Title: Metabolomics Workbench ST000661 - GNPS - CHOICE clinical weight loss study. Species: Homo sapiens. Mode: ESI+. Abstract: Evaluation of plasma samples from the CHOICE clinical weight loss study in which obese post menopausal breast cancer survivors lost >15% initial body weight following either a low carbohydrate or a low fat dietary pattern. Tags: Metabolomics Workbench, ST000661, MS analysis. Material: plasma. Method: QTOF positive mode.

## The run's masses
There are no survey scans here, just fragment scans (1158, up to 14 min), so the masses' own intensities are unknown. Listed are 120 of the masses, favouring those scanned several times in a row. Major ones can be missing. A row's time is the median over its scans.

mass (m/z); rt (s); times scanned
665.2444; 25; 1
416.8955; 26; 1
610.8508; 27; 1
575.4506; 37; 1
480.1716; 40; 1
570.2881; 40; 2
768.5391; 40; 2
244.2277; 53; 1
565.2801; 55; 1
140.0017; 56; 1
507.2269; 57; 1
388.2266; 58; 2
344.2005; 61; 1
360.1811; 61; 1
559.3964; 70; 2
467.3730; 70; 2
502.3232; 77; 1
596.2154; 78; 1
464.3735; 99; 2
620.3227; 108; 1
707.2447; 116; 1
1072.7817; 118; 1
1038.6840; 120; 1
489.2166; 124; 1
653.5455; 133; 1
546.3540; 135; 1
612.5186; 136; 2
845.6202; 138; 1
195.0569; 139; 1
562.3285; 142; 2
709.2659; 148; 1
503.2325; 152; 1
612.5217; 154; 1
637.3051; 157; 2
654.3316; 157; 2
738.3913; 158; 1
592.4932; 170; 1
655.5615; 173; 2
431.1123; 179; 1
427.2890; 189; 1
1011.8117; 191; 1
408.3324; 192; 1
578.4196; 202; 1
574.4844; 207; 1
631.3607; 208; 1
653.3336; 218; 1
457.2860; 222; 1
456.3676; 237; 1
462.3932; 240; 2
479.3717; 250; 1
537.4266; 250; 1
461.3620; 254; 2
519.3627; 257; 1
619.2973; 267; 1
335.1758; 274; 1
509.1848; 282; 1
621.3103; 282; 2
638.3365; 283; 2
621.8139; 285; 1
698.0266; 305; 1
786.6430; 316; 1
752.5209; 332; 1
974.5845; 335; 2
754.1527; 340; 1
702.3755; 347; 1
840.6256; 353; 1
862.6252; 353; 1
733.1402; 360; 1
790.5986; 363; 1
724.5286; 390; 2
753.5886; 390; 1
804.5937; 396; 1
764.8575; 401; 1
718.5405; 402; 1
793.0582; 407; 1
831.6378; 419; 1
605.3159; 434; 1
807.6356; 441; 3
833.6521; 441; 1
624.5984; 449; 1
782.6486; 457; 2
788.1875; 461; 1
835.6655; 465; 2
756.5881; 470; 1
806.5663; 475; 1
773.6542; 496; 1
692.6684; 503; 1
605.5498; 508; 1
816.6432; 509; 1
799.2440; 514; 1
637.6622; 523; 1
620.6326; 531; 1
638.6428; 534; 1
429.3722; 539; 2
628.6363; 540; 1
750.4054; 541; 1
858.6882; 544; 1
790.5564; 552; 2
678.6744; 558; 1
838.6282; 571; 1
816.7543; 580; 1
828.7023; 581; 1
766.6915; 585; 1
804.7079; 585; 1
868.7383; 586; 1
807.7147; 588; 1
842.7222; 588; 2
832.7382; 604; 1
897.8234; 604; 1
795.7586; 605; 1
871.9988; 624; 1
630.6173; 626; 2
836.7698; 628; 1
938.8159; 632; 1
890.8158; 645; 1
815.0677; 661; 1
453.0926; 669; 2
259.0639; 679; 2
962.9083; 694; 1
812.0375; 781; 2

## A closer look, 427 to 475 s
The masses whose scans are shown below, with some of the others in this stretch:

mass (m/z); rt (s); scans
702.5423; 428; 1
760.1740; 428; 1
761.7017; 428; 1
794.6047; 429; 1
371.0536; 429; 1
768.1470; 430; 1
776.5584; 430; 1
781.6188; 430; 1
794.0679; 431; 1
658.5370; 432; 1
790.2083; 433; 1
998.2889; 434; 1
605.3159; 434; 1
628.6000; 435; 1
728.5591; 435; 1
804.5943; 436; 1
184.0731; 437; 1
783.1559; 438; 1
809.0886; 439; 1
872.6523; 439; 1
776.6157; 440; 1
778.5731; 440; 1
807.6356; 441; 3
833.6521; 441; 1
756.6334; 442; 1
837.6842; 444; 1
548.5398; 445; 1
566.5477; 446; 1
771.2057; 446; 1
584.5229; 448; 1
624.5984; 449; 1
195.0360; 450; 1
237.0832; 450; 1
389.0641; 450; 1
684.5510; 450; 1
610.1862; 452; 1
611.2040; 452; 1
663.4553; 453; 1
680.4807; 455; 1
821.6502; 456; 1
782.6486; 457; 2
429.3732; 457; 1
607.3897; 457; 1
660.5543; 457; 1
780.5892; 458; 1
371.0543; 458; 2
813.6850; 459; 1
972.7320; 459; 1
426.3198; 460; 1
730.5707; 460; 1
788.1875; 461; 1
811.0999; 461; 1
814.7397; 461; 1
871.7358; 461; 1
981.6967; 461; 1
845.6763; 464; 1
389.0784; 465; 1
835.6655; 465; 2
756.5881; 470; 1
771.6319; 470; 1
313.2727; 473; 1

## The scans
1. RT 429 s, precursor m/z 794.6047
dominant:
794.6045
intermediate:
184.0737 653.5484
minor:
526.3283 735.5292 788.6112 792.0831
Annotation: C46H85NO7P+; most likely C46H84NO7P as [M+H]+. No structure assigned.
Annotated peaks:
- m/z 794.6045 C46H85NO7P+ precursor
- m/z 735.5292 C43H76O7P+
- m/z 184.0737 C5H15NO4P+

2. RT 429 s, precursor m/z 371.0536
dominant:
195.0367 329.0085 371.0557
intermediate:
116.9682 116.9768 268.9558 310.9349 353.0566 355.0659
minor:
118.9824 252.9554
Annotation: Reads as metal adduct ion. This scan alone may not settle the call.

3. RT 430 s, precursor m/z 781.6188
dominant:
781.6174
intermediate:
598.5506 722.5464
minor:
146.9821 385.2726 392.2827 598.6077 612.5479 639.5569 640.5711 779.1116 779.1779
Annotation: C43H87N2NaO6P+; most likely C43H87N2O6P as [M+Na]+. No structure assigned. Class: Sphingolipids.
Annotated peaks:
- m/z 781.6174 C43H87N2NaO6P+ precursor
- m/z 722.5464 C40H78NNaO6P+
- m/z 640.5711 C42H74NO3+

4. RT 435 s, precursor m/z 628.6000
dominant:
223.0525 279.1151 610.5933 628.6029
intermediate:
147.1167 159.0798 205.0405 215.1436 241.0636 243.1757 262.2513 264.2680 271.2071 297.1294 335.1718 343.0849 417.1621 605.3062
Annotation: Best ion formula, uncertain: C42H78NO2+. This scan alone may not settle the call.

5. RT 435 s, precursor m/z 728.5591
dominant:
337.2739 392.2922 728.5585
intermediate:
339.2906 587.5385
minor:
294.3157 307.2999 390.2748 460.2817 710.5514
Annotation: A weak lead: PE O-36:3, C41H78NO7P, [M+H]+.
Annotated peaks:
- m/z 728.5585 C41H79NO7P+ precursor
- m/z 587.5385 C39H71O3+
- m/z 460.2817 C23H43NO6P+
- m/z 392.2922 C20H43NO4P+
- m/z 339.2906 C21H39O3+
- m/z 337.2739 C21H37O3+
- m/z 294.3157 C20H40N+

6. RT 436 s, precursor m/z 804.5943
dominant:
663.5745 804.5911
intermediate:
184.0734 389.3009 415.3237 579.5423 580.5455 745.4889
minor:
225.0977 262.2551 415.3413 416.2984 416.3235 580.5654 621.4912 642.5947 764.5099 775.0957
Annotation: Best ion formula, uncertain: C47H83NO7P+. This scan alone may not settle the call.
Annotated peaks:
- m/z 804.5911 C47H83NO7P+ precursor
- m/z 663.5745 C45H75O3+
- m/z 580.5654 C37H74NO3+
- m/z 580.5455 C40H70NO+
- m/z 184.0734 C5H15NO4P+

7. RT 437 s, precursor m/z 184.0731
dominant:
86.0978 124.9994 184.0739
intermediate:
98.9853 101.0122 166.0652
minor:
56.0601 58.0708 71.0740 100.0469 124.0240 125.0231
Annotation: Best ion formula, uncertain: C5H15NO4P+. The call may need more than this one scan.

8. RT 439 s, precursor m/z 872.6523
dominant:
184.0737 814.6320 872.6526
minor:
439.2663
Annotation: Best ion formula, uncertain: C52H91NO7P+. This scan alone may not settle the call.

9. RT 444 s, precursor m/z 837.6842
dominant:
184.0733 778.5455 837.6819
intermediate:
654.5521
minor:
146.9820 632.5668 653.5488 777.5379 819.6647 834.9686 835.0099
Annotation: Probably SM 44:4;O2, C49H93N2O6P, as [M+H]+.

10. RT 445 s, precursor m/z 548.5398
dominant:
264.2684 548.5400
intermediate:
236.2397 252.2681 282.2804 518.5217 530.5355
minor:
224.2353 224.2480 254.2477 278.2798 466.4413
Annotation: Composition C36H70NO2+; not identified further. Class: Sphingolipids. This scan alone may not settle the call.
Annotated peaks:
- m/z 548.5400 C36H70NO2+ precursor
- m/z 282.2804 C18H36NO+
- m/z 264.2684 C18H34N+
- m/z 254.2477 C16H32NO+
- m/z 252.2681 C17H34N+

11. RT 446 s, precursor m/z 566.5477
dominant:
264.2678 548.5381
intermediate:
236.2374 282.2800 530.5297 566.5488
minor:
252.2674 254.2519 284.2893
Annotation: ceramide; Cer 36:1;O2; C36H71NO3; [M+H]+.
Annotated peaks:
- m/z 566.5488 C36H72NO3+ precursor
- m/z 548.5381 C36H70NO2+
- m/z 530.5297 C36H68NO+
- m/z 282.2800 C18H36NO+
- m/z 264.2678 C18H34N+
- m/z 236.2374 C16H30N+

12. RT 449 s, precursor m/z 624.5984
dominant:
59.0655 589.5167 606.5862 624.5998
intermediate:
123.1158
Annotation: Reads as inorganic or metal-containing ion.

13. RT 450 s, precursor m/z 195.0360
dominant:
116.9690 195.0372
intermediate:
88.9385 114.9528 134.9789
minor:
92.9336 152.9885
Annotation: Reads as inorganic or metal-containing ion.

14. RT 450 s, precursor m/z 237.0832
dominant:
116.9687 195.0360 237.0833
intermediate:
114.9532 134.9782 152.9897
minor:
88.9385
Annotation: Reads as inorganic or metal-containing ion.

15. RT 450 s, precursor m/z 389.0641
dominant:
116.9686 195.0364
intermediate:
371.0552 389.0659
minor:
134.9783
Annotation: Possibly a dimer of the ion at 195.0364. Precursor loses H2O to 371.0552. Formula: undetermined. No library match.

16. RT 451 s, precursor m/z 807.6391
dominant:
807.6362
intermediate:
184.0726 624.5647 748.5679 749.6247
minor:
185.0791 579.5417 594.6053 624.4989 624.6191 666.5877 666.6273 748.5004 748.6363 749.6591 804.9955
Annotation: Composition C45H89N2NaO6P+; not identified further.

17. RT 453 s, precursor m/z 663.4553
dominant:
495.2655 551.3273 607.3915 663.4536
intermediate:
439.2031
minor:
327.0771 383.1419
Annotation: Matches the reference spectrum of Tris(2,4-di-tert-butylphenyl)phosphate. Formula C42H63O4P, ion [M+H]+, structure CC(C)(C)c1ccc(OP(=O)(Oc2ccc(C(C)(C)C)cc2C(C)(C)C)Oc2ccc(C(C)(C)C)cc2C(C)(C)C)c(C(C)(C)C)c1.
Annotated peaks:
- m/z 663.4536 C42H64O4P+ precursor
- m/z 607.3915 C38H56O4P+
- m/z 551.3273 C34H48O4P+
- m/z 495.2655 C30H40O4P+
- m/z 439.2031 C26H32O4P+
- m/z 383.1419 C22H24O4P+

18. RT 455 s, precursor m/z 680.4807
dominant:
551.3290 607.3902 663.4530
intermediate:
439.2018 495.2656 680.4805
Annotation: Appears at about the same time as scan 17, and together they fit one molecule, C42H63O4P, as [M+H]+ there and [M+NH4]+ here. [M+NH4]+ of C42H63O4P, probably Tris(2,4-di-tert-butylphenyl)phosphate, CC(C)(C)c1ccc(OP(=O)(Oc2ccc(C(C)(C)C)cc2C(C)(C)C)Oc2ccc(C(C)(C)C)cc2C(C)(C)C)c(C(C)(C)C)c1.
Annotated peaks:
- m/z 680.4805 C42H67NO4P+ precursor
- m/z 663.4530 C42H64O4P+
- m/z 607.3902 C38H56O4P+
- m/z 551.3290 C34H48O4P+
- m/z 495.2656 C30H40O4P+
- m/z 439.2018 C26H32O4P+
Possible structures for C42H63O4P [M+NH4]+ (probability):
- Tris(2,4-di-tert-butylphenyl)phosphate, CC(C)(C)c1ccc(OP(=O)(Oc2ccc(C(C)(C)C)cc2C(C)(C)C)Oc2ccc(C(C)(C)C)cc2C(C)(C)C)c(C(C)(C)C)c1 73%
- tris(3,5-ditert-butylphenyl) phosphate, CC(C)(C)c1cc(OP(=O)(Oc2cc(C(C)(C)C)cc(C(C)(C)C)c2)Oc2cc(C(C)(C)C)cc(C(C)(C)C)c2)cc(C(C)(C)C)c1 4%
- something else 23%

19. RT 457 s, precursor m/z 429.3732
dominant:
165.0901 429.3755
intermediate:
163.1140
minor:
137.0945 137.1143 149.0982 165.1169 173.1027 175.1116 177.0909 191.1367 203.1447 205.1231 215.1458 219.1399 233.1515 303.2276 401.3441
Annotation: Composition C29H49O2+; not identified further. This scan alone may not settle the call.

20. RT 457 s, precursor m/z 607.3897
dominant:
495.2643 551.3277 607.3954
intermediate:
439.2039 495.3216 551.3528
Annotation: Best ion formula, uncertain: C38H56O4P+.
Annotated peaks:
- m/z 607.3954 C38H56O4P+ precursor
- m/z 551.3277 C34H48O4P+
- m/z 495.2643 C30H40O4P+
- m/z 439.2039 C26H32O4P+
Possible structures for C38H55O4P [M+H]+ (probability):
- CC(C)(C)c1ccc(OP(=O)(Oc2ccc(C(C)(C)C)cc2C(C)(C)C)Oc2ccc(C(C)(C)C)cc2C(C)(C)C)cc1 (in silico) 14%
- something else 86%

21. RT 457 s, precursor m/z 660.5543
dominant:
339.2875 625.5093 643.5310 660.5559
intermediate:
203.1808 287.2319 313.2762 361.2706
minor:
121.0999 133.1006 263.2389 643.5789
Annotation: Composition C41H74NO5+; not identified further.

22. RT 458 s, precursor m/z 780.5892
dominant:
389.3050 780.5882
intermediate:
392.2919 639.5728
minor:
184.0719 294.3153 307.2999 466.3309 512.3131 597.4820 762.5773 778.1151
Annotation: A weak lead: PE O-40:5, C45H82NO7P, [M+H]+.
Annotated peaks:
- m/z 780.5882 C45H83NO7P+ precursor
- m/z 639.5728 C43H75O3+
- m/z 512.3131 C27H47NO6P+
- m/z 392.2919 C20H43NO4P+
- m/z 389.3050 C25H41O3+

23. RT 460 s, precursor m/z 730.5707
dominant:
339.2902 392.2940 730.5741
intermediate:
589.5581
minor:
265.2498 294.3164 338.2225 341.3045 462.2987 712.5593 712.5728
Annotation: A weak lead: PE O-36:2, C41H80NO7P, [M+H]+.
Annotated peaks:
- m/z 730.5741 C41H81NO7P+ precursor
- m/z 589.5581 C39H73O3+
- m/z 339.2902 C21H39O3+
- m/z 294.3164 C20H40N+

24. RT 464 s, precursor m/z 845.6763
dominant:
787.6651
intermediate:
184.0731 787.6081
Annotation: Best ion formula, uncertain: C47H94N2O8P+.
Annotated peaks:
- m/z 787.6651 C45H92N2O6P+
- m/z 184.0731 C5H15NO4P+

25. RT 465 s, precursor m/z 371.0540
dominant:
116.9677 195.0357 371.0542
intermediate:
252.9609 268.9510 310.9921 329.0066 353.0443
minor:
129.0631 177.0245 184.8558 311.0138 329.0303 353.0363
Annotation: Reads as metal adduct ion.

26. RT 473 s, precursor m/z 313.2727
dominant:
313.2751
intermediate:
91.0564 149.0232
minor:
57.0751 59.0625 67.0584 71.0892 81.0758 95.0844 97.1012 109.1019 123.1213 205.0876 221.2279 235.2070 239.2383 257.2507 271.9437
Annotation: Composition C19H37O3+; not identified further. Possibly formed in the source.

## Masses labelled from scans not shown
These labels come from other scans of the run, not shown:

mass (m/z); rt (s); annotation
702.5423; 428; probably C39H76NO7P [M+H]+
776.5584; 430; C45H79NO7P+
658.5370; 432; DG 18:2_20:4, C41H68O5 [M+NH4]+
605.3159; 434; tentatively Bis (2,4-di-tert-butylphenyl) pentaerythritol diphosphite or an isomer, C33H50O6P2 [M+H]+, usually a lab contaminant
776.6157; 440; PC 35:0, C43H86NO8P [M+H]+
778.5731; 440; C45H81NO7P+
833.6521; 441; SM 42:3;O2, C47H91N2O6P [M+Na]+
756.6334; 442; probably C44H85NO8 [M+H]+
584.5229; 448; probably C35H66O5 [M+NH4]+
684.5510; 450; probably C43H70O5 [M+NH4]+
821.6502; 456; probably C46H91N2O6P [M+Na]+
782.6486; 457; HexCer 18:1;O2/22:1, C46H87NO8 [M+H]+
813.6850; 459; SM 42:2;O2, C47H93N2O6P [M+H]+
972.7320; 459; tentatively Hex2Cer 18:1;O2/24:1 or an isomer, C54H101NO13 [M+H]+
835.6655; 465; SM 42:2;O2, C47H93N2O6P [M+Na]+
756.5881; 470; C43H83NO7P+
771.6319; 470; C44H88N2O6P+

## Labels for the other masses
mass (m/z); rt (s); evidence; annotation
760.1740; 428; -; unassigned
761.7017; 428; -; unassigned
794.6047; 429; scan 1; probably C46H84NO7P [M+H]+
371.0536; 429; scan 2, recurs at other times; probably a metal adduct ion (perhaps background, or a peak's tail)
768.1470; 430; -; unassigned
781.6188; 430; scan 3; probably C43H87N2O6P [M+Na]+
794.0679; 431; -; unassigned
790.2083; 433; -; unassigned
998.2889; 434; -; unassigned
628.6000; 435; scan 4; tentatively C42H78NO2+
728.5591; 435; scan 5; tentatively PE O-36:3, C41H78NO7P [M+H]+
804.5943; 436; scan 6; tentatively C47H83NO7P+
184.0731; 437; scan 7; tentatively C5H15NO4P+
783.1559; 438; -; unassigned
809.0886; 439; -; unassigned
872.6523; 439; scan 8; tentatively C52H91NO7P+
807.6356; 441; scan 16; probably C45H89N2NaO6P+
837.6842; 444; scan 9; likely SM 44:4;O2, C49H93N2O6P [M+H]+
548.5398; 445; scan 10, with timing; probably [M+H-H2O]+ of the molecule that gives 566.5477 (Cer 36:1;O2)
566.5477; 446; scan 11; Cer 36:1;O2, C36H71NO3 [M+H]+
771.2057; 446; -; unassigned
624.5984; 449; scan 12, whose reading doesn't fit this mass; unassigned
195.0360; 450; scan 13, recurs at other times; probably an inorganic or metal-containing ion (perhaps background, or a peak's tail)
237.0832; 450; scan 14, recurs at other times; probably an inorganic or metal-containing ion (perhaps background, or a peak's tail)
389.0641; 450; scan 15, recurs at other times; unassigned (perhaps background, or a peak's tail)
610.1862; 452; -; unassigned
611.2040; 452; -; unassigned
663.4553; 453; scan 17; putatively Tris(2,4-di-tert-butylphenyl)phosphate, C42H63O4P [M+H]+, usually a lab contaminant
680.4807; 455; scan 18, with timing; probably [M+NH4]+ of the molecule that gives 663.4553 (putatively Tris(2,4-di-tert-butylphenyl)phosphate), usually a lab contaminant
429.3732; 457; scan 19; probably C29H49O2+
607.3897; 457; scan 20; tentatively C38H56O4P+
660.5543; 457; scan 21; probably C41H74NO5+
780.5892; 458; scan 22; tentatively PE O-40:5, C45H82NO7P [M+H]+
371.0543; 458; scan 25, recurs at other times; probably a metal adduct ion (perhaps background, or a peak's tail)
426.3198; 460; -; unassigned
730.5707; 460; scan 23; tentatively PE O-36:2, C41H80NO7P [M+H]+
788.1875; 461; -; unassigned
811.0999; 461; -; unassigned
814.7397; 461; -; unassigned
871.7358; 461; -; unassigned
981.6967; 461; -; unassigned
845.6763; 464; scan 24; tentatively C47H94N2O8P+
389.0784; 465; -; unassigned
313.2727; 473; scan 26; probably C19H37O3+

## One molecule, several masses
- At 446 s, 2 masses probably come from one molecule, Cer 36:1;O2 (C36H71NO3): 566.5477 [M+H]+ and 548.5398 [M+H-H2O]+.
- At 453 s, 2 masses probably come from one molecule, putatively Tris(2,4-di-tert-butylphenyl)phosphate (C42H63O4P), usually a lab contaminant: 663.4553 [M+H]+ and 680.4807 [M+NH4]+.